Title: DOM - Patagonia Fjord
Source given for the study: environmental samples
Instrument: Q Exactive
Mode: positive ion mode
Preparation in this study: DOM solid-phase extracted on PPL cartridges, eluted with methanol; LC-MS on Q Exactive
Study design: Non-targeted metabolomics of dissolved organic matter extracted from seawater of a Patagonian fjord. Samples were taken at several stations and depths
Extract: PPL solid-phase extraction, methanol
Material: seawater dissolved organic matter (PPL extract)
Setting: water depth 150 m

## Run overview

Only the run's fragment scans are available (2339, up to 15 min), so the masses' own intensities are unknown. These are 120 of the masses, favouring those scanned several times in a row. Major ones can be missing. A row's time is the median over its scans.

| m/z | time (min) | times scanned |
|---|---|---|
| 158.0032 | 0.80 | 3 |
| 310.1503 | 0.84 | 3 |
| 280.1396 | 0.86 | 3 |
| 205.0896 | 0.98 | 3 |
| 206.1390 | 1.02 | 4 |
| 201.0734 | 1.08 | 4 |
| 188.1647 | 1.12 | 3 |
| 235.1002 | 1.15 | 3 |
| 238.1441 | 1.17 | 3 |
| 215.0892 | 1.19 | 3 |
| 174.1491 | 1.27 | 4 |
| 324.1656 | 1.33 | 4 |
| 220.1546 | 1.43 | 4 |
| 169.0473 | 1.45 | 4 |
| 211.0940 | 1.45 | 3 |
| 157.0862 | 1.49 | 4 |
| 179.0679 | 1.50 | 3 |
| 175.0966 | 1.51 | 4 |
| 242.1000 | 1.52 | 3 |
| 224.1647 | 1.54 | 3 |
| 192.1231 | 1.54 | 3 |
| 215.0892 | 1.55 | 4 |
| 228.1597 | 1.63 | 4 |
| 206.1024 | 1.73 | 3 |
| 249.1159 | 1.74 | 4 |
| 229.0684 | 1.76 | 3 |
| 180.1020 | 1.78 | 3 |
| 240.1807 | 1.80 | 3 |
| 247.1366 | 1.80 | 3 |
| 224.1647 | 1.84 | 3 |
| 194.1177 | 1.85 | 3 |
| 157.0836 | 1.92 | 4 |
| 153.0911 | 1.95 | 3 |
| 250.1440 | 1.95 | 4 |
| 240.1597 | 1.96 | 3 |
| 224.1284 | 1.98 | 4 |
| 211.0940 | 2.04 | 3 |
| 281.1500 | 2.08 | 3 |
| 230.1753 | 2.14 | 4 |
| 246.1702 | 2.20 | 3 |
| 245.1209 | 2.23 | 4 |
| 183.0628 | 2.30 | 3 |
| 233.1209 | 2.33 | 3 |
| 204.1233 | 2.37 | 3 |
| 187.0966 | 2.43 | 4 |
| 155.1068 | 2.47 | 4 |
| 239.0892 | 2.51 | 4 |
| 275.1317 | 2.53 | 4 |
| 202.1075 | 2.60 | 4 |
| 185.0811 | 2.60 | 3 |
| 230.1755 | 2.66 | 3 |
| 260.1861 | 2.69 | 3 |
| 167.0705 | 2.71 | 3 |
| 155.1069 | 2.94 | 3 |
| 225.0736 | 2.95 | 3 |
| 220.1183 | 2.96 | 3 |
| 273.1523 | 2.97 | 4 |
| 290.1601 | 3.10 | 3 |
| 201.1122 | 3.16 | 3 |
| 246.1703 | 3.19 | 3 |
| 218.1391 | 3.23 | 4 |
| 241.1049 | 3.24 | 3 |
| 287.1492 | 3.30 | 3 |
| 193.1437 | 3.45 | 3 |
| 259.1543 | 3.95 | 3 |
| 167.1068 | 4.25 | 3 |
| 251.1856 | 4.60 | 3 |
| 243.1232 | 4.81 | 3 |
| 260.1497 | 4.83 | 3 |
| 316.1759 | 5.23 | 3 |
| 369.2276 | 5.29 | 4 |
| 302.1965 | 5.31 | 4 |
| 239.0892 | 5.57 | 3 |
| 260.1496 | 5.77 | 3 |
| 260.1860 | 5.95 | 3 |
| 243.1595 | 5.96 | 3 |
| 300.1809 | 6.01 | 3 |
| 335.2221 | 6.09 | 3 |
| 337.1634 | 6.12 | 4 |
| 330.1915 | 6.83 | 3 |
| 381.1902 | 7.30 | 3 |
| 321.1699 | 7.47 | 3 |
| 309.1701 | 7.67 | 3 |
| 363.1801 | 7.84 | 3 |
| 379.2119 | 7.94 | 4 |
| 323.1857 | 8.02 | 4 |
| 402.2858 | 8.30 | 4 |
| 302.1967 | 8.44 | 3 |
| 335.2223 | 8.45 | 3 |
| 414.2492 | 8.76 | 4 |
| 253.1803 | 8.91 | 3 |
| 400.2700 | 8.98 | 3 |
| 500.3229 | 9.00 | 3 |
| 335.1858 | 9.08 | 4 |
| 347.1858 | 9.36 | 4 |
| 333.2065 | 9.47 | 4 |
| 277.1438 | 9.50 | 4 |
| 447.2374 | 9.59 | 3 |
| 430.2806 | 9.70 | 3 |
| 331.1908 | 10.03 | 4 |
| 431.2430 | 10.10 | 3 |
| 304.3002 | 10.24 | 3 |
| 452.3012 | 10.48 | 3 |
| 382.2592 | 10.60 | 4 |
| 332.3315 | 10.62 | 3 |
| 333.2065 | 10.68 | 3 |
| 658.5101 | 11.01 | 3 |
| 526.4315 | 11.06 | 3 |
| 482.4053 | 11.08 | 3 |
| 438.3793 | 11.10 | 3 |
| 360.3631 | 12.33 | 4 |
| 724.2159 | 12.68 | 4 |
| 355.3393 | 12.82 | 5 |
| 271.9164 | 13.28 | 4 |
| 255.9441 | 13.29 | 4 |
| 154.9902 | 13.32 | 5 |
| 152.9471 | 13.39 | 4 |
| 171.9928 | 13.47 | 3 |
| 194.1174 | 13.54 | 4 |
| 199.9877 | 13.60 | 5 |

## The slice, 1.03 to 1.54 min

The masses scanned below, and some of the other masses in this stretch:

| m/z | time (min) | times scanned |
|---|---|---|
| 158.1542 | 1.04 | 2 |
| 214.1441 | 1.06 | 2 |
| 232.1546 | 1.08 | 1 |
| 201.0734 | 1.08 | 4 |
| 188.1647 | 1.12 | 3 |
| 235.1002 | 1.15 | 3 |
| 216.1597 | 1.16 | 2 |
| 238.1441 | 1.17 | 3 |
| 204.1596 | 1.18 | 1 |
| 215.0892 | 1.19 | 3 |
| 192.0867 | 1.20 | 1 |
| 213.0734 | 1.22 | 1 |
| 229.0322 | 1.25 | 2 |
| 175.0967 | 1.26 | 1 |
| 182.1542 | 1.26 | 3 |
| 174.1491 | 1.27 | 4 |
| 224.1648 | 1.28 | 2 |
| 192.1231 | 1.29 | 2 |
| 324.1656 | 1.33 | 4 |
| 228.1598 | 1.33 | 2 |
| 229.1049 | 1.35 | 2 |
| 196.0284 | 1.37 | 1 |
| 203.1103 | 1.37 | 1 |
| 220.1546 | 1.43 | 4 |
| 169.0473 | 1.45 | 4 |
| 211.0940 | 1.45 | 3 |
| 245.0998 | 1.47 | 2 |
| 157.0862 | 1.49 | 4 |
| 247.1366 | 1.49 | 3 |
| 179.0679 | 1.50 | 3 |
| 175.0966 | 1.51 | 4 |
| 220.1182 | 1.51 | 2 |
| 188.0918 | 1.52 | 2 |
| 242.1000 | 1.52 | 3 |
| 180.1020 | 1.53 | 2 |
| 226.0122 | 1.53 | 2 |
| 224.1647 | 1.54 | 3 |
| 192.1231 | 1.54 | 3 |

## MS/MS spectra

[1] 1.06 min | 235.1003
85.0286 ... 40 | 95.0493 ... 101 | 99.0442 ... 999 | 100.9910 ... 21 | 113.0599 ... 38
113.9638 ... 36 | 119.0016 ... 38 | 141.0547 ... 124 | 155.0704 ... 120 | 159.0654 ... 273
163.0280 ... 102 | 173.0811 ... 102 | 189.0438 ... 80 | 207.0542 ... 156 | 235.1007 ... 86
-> Ion formula probably C10H19O4S+. This ion alone may not settle the call. Estimated probability 0.76.
Annotated peaks: m/z 235.1007 C10H19O4S+ precursor; m/z 173.0811 C8H13O4+ (loss of C2H6S); m/z 159.0654 C7H11O4+ (loss of C3H8S); m/z 155.0704 C8H11O3+; m/z 141.0547 C7H9O3+; m/z 99.0442 C5H7O2+ (loss of C5H12O2S); m/z 95.0493 C6H7O+; m/z 85.0286 C4H5O2+ (loss of C6H14O2S)

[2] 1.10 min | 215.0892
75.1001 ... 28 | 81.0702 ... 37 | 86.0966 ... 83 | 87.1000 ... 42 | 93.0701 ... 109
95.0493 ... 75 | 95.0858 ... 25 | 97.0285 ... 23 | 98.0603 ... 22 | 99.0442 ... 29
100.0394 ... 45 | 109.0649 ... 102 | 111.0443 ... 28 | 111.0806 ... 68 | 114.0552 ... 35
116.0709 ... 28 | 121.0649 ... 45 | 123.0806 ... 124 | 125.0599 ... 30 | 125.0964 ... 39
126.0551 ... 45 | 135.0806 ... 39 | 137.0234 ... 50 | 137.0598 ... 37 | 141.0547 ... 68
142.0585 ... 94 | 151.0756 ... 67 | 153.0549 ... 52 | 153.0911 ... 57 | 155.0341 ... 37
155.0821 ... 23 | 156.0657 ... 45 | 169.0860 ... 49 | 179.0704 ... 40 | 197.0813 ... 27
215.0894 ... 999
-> By mass alone: 156.0657 C7H10NO3+, 155.0341 C7H7O4+, 141.0547 C7H9O3+, 98.0603 C5H8NO+.

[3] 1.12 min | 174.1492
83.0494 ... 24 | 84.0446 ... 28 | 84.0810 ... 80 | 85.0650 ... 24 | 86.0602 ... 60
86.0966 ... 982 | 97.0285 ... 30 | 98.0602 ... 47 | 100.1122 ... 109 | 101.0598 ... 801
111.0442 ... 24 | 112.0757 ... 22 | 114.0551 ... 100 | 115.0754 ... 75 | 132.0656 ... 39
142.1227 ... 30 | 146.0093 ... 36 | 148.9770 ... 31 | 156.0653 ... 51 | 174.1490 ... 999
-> C9H20NO2+; most likely C9H19NO2 as [M+H]+. No structure assigned. Estimated probability 0.86.
Annotated peaks: m/z 174.1490 C9H20NO2+ precursor; m/z 115.0754 C6H11O2+ (loss of C3H9N); m/z 101.0598 C5H9O2+ (loss of C4H11N); m/z 100.1122 C6H14N+ (loss of C3H6O2); m/z 86.0966 C5H12N+ (loss of C4H8O2); m/z 86.0602 C4H8NO+ (loss of C5H12O); m/z 84.0810 C5H10N+ (loss of C4H10O2)

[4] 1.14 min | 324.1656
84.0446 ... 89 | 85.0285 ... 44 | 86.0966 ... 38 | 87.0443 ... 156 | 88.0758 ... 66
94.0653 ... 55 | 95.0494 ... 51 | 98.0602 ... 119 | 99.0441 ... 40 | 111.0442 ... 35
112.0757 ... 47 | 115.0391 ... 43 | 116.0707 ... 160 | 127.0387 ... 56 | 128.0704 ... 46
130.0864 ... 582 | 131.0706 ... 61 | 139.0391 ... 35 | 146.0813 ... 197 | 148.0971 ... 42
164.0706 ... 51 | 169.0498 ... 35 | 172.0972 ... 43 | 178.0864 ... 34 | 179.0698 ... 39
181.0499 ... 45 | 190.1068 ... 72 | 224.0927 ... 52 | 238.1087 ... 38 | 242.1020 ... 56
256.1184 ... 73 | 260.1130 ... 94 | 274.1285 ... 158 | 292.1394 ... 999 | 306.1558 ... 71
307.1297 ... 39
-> Ion formula C13H26NO8+; adduct and structure open. Estimated probability 1.00. Likely class: Organooxygen compounds.
Annotated peaks: m/z 292.1394 C12H22NO7+ (loss of CH4O); m/z 274.1285 C12H20NO6+; m/z 260.1130 C11H18NO6+; m/z 256.1184 C12H18NO5+; m/z 242.1020 C11H16NO5+; m/z 224.0927 C11H14NO4+; m/z 190.1068 C8H16NO4+ (loss of C5H10O4); m/z 172.0972 C8H14NO3+ (loss of C5H12O5); m/z 164.0706 C9H10NO2+; m/z 148.0971 C6H14NO3+ (loss of C7H12O5); m/z 146.0813 C6H12NO3+ (loss of C7H14O5); m/z 131.0706 C6H11O3+ (loss of C7H15NO5); m/z 130.0864 C6H12NO2+ (loss of C7H14O6); m/z 128.0704 C6H10NO2+ (loss of C7H16O6); m/z 127.0387 C6H7O3+; m/z 116.0707 C5H10NO2+; m/z 115.0391 C5H7O3+; m/z 112.0757 C6H10NO+; m/z 98.0602 C5H8NO+; m/z 95.0494 C6H7O+; m/z 94.0653 C6H8N+; m/z 88.0758 C4H10NO+; m/z 87.0443 C4H7O2+; m/z 85.0285 C4H5O2+; m/z 84.0446 C4H6NO+

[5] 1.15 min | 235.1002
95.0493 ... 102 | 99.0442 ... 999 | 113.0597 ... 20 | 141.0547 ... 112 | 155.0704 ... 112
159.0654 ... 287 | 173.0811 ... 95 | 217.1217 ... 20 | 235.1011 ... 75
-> Ion formula probably C10H19O4S+. This ion alone may not settle the call. Estimated probability 0.78.
Annotated peaks: m/z 235.1011 C10H19O4S+ precursor; m/z 173.0811 C8H13O4+ (loss of C2H6S); m/z 159.0654 C7H11O4+ (loss of C3H8S); m/z 155.0704 C8H11O3+; m/z 141.0547 C7H9O3+; m/z 99.0442 C5H7O2+ (loss of C5H12O2S); m/z 95.0493 C6H7O+

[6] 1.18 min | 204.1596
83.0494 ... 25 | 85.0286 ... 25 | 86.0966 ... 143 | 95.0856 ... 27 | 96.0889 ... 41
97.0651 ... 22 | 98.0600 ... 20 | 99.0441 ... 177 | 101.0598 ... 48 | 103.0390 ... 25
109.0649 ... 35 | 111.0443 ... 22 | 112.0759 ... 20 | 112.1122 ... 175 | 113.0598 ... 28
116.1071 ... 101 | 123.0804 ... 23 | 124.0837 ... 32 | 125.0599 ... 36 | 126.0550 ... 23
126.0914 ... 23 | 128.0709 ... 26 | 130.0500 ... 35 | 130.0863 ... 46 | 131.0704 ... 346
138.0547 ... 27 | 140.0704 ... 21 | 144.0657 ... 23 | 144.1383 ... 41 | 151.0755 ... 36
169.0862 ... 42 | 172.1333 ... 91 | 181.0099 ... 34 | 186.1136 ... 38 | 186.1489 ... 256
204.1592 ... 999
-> Ion formula C10H22NO3+; adduct and structure open. Estimated probability 0.95.
Annotated peaks: m/z 204.1592 C10H22NO3+ precursor; m/z 186.1489 C10H20NO2+ (loss of H2O); m/z 172.1333 C9H18NO2+ (loss of CH4O); m/z 144.1383 C8H18NO+ (loss of C2H4O2); m/z 131.0704 C6H11O3+ (loss of C4H11N); m/z 130.0863 C6H12NO2+ (loss of C4H10O); m/z 126.0914 C7H12NO+; m/z 116.1071 C6H14NO+ (loss of C4H8O2); m/z 112.1122 C7H14N+ (loss of C3H8O3); m/z 112.0759 C6H10NO+; m/z 111.0443 C6H7O2+; m/z 109.0649 C7H9O+; m/z 103.0390 C4H7O3+ (loss of C6H15N); m/z 101.0598 C5H9O2+ (loss of C5H13NO); m/z 99.0441 C5H7O2+; m/z 98.0600 C5H8NO+; m/z 97.0651 C6H9O+; m/z 95.0856 C7H11+; m/z 86.0966 C5H12N+ (loss of C5H10O3); m/z 85.0286 C4H5O2+; m/z 83.0494 C5H7O+

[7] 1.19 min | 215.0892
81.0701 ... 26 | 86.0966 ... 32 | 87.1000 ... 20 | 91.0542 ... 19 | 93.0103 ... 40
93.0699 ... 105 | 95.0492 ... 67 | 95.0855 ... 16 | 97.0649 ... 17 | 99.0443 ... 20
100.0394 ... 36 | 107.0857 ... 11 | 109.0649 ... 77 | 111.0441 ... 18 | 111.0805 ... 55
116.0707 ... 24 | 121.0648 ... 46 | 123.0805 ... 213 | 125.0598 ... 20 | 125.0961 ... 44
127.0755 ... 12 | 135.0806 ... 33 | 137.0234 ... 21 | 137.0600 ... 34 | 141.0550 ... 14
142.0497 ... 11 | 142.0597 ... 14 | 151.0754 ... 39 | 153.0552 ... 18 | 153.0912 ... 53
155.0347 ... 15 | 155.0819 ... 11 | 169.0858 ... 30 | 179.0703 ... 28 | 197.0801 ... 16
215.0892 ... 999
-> By mass alone: 155.0819 C7H11N2O2+, 142.0497 C6H8NO3+, 141.0550 C7H9O3+, 91.0542 C7H7+.

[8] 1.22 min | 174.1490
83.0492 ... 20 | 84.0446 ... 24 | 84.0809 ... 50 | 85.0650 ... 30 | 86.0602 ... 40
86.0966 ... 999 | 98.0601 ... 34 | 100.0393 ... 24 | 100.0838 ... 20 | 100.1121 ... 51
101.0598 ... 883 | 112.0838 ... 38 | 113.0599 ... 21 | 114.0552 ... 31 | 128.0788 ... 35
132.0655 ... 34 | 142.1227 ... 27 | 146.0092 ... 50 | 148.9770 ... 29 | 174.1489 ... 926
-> C9H20NO2+; most likely C9H19NO2 as [M+H]+. No structure assigned. Estimated probability 0.85.
Annotated peaks: m/z 174.1489 C9H20NO2+ precursor; m/z 101.0598 C5H9O2+ (loss of C4H11N); m/z 100.1121 C6H14N+ (loss of C3H6O2); m/z 86.0966 C5H12N+ (loss of C4H8O2); m/z 86.0602 C4H8NO+ (loss of C5H12O); m/z 84.0809 C5H10N+ (loss of C4H10O2)

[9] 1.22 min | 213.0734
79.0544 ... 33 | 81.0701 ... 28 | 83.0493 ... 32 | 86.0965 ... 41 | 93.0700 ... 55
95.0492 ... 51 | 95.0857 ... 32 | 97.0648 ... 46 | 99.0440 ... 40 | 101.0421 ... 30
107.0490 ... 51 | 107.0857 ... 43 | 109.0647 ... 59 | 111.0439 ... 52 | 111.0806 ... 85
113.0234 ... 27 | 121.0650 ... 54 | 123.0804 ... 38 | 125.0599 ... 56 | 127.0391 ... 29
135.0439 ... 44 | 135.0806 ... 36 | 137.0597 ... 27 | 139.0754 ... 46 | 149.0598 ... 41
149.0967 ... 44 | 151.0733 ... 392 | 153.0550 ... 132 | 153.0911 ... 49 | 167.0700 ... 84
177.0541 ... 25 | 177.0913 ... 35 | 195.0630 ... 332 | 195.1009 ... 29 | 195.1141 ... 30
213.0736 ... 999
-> Precursor loses H2O to 195.0630. By mass alone: 111.0806 C7H11O+, 99.0440 C5H7O2+, 97.0648 C6H9O+, 83.0493 C5H7O+, 81.0701 C6H9+.

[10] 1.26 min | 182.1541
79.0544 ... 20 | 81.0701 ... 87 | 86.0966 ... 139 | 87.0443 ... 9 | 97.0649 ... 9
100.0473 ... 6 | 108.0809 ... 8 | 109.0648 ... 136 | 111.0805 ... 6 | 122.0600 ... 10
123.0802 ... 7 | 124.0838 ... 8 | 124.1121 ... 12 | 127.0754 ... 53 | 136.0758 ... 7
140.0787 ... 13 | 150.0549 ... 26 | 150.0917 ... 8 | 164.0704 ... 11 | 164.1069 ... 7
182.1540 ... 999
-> Ion formula C11H20NO+; adduct and structure open. Estimated probability 0.97.
Annotated peaks: m/z 182.1540 C11H20NO+ precursor; m/z 124.1121 C8H14N+ (loss of C3H6O); m/z 111.0805 C7H11O+ (loss of C4H9N); m/z 109.0648 C7H9O+ (loss of C4H11N); m/z 108.0809 C7H10N+ (loss of C4H10O); m/z 97.0649 C6H9O+ (loss of C5H11N); m/z 86.0966 C5H12N+ (loss of C6H8O); m/z 81.0701 C6H9+ (loss of C5H11NO); m/z 79.0544 C6H7+ (loss of C5H13NO)

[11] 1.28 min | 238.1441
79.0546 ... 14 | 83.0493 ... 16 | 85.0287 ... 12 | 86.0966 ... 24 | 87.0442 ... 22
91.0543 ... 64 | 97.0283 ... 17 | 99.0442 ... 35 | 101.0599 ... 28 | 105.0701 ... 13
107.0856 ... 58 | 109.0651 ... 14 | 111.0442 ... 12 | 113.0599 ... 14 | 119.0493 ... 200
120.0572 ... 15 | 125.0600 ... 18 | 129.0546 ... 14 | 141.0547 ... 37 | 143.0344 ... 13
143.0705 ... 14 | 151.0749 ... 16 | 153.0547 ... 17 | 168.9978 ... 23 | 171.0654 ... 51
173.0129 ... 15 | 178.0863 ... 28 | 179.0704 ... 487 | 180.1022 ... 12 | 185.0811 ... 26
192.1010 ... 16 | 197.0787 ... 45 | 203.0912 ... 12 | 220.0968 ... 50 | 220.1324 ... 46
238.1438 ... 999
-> Ion formula C13H20NO3+; adduct and structure open. Estimated probability 1.00.
Annotated peaks: m/z 238.1438 C13H20NO3+ precursor; m/z 220.1324 C13H18NO2+ (loss of H2O); m/z 179.0704 C10H11O3+ (loss of C3H9N); m/z 178.0863 C10H12NO2+ (loss of C3H8O); m/z 141.0547 C7H9O3+ (loss of C6H11N); m/z 119.0493 C8H7O+ (loss of C5H13NO2); m/z 107.0856 C8H11+ (loss of C5H9NO3); m/z 101.0599 C5H9O2+ (loss of C8H11NO); m/z 99.0442 C5H7O2+ (loss of C8H13NO); m/z 91.0543 C7H7+ (loss of C6H13NO3); m/z 87.0442 C4H7O2+ (loss of C9H13NO); m/z 86.0966 C5H12N+ (loss of C8H8O3)

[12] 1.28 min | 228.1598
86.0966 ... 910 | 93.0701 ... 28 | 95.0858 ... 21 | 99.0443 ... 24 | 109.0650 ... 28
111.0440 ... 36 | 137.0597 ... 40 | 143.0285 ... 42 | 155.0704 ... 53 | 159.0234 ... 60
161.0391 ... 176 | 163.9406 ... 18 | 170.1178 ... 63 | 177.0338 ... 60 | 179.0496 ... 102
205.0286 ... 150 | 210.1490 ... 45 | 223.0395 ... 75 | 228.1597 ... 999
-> C12H22NO3+; most likely C12H21NO3 as [M+H]+. No structure assigned. Estimated probability 0.71.
Annotated peaks: m/z 228.1597 C12H22NO3+ precursor; m/z 210.1490 C12H20NO2+ (loss of H2O); m/z 170.1178 C9H16NO2+ (loss of C3H6O); m/z 155.0704 C8H11O3+ (loss of C4H11N); m/z 86.0966 C5H12N+ (loss of C7H10O3)

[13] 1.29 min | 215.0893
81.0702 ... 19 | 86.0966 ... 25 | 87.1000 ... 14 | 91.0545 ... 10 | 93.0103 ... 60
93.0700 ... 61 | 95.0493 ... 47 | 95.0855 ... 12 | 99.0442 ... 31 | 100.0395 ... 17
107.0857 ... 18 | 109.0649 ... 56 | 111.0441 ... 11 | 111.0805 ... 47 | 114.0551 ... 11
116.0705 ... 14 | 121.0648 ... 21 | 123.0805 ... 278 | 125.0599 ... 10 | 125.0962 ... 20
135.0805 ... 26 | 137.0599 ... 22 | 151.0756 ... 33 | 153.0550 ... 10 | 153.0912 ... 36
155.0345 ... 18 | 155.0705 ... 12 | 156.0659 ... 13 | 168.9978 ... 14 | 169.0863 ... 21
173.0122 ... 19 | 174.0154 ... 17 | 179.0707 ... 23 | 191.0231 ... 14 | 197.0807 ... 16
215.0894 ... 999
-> C8H16NaO5+; most likely C8H16O5 as [M+Na]+. No structure assigned. This scan alone may not settle the call. Estimated probability 0.77.
Annotated peaks: m/z 215.0894 C8H16NaO5+ precursor; m/z 155.0705 C8H11O3+; m/z 137.0599 C8H9O2+; m/z 111.0805 C7H11O+; m/z 109.0649 C7H9O+; m/z 107.0857 C8H11+; m/z 99.0442 C5H7O2+; m/z 95.0855 C7H11+; m/z 95.0493 C6H7O+; m/z 93.0700 C7H9+; m/z 81.0702 C6H9+

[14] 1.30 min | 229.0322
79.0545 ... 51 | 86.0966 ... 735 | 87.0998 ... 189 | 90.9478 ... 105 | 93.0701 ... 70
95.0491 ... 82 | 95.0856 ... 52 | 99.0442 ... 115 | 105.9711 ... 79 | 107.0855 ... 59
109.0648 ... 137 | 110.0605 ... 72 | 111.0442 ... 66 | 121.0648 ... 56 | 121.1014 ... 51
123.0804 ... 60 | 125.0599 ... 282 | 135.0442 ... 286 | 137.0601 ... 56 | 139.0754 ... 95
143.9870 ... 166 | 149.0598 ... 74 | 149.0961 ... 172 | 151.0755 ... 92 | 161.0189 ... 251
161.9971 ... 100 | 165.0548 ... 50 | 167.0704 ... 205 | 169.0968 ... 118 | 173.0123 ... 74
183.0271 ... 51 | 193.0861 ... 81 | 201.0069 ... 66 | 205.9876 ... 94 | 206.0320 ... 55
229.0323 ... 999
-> By mass alone: 99.0442 C5H7O2+.

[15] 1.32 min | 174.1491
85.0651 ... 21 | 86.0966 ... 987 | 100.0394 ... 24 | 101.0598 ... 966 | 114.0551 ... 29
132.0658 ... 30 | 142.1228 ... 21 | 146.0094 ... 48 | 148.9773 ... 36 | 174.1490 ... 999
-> C9H20NO2+; most likely C9H19NO2 as [M+H]+. No structure assigned. Estimated probability 0.86.
Annotated peaks: m/z 174.1490 C9H20NO2+ precursor; m/z 101.0598 C5H9O2+ (loss of C4H11N); m/z 86.0966 C5H12N+ (loss of C4H8O2)

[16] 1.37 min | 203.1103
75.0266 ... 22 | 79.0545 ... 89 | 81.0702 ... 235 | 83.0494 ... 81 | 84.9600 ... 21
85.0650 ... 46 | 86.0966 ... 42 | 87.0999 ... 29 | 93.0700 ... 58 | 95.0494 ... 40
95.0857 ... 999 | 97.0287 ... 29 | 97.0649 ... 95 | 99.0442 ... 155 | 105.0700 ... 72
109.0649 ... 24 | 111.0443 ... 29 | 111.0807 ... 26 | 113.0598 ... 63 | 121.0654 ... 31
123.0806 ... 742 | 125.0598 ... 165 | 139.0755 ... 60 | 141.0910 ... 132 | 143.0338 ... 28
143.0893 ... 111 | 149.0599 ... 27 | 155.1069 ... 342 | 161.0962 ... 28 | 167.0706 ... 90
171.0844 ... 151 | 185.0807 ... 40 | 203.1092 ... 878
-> Ion formula C10H19O2S+; adduct and structure open. Estimated probability 0.98.
Annotated peaks: m/z 203.1092 C10H19O2S+ precursor; m/z 171.0844 C9H15OS+ (loss of CH4O); m/z 155.1069 C9H15O2+ (loss of CH4S); m/z 143.0893 C8H15S+ (loss of C2H4O2); m/z 141.0910 C8H13O2+ (loss of C2H6S); m/z 139.0755 C8H11O2+; m/z 113.0598 C6H9O2+ (loss of C4H10S); m/z 105.0700 C8H9+; m/z 99.0442 C5H7O2+ (loss of C5H12S); m/z 97.0649 C6H9O+ (loss of C4H10OS); m/z 95.0857 C7H11+ (loss of C3H8O2S); m/z 93.0700 C7H9+; m/z 85.0650 C5H9O+ (loss of C5H10OS); m/z 83.0494 C5H7O+ (loss of C5H12OS); m/z 81.0702 C6H9+ (loss of C4H10O2S); m/z 79.0545 C6H7+

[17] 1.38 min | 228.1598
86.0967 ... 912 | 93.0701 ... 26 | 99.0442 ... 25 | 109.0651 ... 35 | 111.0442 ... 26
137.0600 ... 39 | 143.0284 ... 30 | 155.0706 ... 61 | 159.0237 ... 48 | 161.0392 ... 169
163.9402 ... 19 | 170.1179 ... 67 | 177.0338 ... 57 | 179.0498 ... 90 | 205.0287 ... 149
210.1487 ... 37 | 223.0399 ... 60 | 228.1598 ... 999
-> C12H22NO3+; most likely C12H21NO3 as [M+H]+. No structure assigned. Estimated probability 0.71.
Annotated peaks: m/z 228.1598 C12H22NO3+ precursor; m/z 210.1487 C12H20NO2+ (loss of H2O); m/z 170.1179 C9H16NO2+ (loss of C3H6O); m/z 155.0706 C8H11O3+ (loss of C4H11N); m/z 86.0967 C5H12N+ (loss of C7H10O3)

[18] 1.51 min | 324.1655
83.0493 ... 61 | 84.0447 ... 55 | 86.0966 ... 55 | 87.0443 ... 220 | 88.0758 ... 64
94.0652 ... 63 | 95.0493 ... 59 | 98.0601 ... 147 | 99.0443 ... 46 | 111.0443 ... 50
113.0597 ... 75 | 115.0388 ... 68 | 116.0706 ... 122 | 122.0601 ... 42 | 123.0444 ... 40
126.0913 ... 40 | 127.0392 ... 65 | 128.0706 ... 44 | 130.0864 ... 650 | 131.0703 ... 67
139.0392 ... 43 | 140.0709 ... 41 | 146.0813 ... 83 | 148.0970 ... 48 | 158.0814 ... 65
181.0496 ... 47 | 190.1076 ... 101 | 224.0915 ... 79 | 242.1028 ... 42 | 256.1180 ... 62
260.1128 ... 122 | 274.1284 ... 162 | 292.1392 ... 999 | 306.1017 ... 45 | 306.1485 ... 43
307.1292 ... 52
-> Ion formula C13H26NO8+; adduct and structure open. Estimated probability 1.00.
Annotated peaks: m/z 292.1392 C12H22NO7+ (loss of CH4O); m/z 274.1284 C12H20NO6+; m/z 260.1128 C11H18NO6+; m/z 256.1180 C12H18NO5+; m/z 242.1028 C11H16NO5+; m/z 224.0915 C11H14NO4+; m/z 190.1076 C8H16NO4+ (loss of C5H10O4); m/z 158.0814 C7H12NO3+ (loss of C6H14O5); m/z 148.0970 C6H14NO3+ (loss of C7H12O5); m/z 146.0813 C6H12NO3+ (loss of C7H14O5); m/z 140.0709 C7H10NO2+; m/z 139.0392 C7H7O3+; m/z 131.0703 C6H11O3+ (loss of C7H15NO5); m/z 130.0864 C6H12NO2+ (loss of C7H14O6); m/z 128.0706 C6H10NO2+ (loss of C7H16O6); m/z 127.0392 C6H7O3+; m/z 126.0913 C7H12NO+ (loss of C6H14O7); m/z 122.0601 C7H8NO+; m/z 116.0706 C5H10NO2+; m/z 115.0388 C5H7O3+; m/z 113.0597 C6H9O2+; m/z 111.0443 C6H7O2+; m/z 99.0443 C5H7O2+; m/z 98.0601 C5H8NO+; m/z 95.0493 C6H7O+; m/z 94.0652 C6H8N+; m/z 88.0758 C4H10NO+; m/z 87.0443 C4H7O2+; m/z 86.0966 C5H12N+; m/z 84.0447 C4H6NO+; m/z 83.0493 C5H7O+

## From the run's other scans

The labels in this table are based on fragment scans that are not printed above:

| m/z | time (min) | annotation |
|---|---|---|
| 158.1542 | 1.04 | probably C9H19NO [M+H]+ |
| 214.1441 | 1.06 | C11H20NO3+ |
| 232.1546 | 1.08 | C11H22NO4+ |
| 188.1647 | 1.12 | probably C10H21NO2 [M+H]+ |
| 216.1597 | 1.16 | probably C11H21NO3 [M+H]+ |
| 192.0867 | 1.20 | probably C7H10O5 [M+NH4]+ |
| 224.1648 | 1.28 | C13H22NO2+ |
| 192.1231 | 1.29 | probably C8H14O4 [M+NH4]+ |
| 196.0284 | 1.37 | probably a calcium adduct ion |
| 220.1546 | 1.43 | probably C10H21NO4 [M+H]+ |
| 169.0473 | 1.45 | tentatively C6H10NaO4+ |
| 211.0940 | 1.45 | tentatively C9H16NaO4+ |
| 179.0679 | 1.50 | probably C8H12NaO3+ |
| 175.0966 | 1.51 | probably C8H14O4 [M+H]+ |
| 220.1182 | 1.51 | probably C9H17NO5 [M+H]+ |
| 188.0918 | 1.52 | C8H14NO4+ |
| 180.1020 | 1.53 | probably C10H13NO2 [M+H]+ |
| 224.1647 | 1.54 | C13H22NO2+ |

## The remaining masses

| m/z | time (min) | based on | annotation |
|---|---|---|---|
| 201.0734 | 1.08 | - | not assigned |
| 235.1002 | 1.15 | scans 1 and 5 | tentatively C10H19O4S+ |
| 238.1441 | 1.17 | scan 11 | C13H20NO3+ |
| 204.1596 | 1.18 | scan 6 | C10H22NO3+ |
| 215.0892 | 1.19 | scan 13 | probably C8H16O5 [M+Na]+ |
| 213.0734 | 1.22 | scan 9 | not assigned |
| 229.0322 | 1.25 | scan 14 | not assigned |
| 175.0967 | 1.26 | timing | probably [M+H]+ of the molecule that gives 192.1231 (C8H14O4) |
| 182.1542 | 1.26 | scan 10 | C11H20NO+ |
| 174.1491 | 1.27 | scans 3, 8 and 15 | probably C9H19NO2 [M+H]+ |
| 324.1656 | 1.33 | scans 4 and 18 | C13H26NO8+ |
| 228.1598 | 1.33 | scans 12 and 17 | probably C12H21NO3 [M+H]+ |
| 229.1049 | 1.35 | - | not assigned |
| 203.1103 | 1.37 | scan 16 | C10H19O2S+ |
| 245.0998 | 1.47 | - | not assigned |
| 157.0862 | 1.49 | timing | probably [M+H-H2O]+ of the molecule that gives 175.0966 (C8H14O4) |
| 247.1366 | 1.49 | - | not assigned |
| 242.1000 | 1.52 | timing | probably [M+Na]+ of the molecule that gives 220.1182 (C9H17NO5) |
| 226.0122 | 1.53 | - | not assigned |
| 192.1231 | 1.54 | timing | probably [M+NH4]+ of the molecule that gives 175.0966 (C8H14O4) |

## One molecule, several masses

- At 1.29 min, 2 masses probably come from one molecule, C8H14O4: 192.1231 [M+NH4]+ and 175.0967 [M+H]+.
- At 1.51 min, 3 masses probably come from one molecule, C8H14O4: 175.0966 [M+H]+, 192.1231 [M+NH4]+ and 157.0862 [M+H-H2O]+.
- At 1.51 min, 2 masses probably come from one molecule, C9H17NO5: 220.1182 [M+H]+ and 242.1000 [M+Na]+.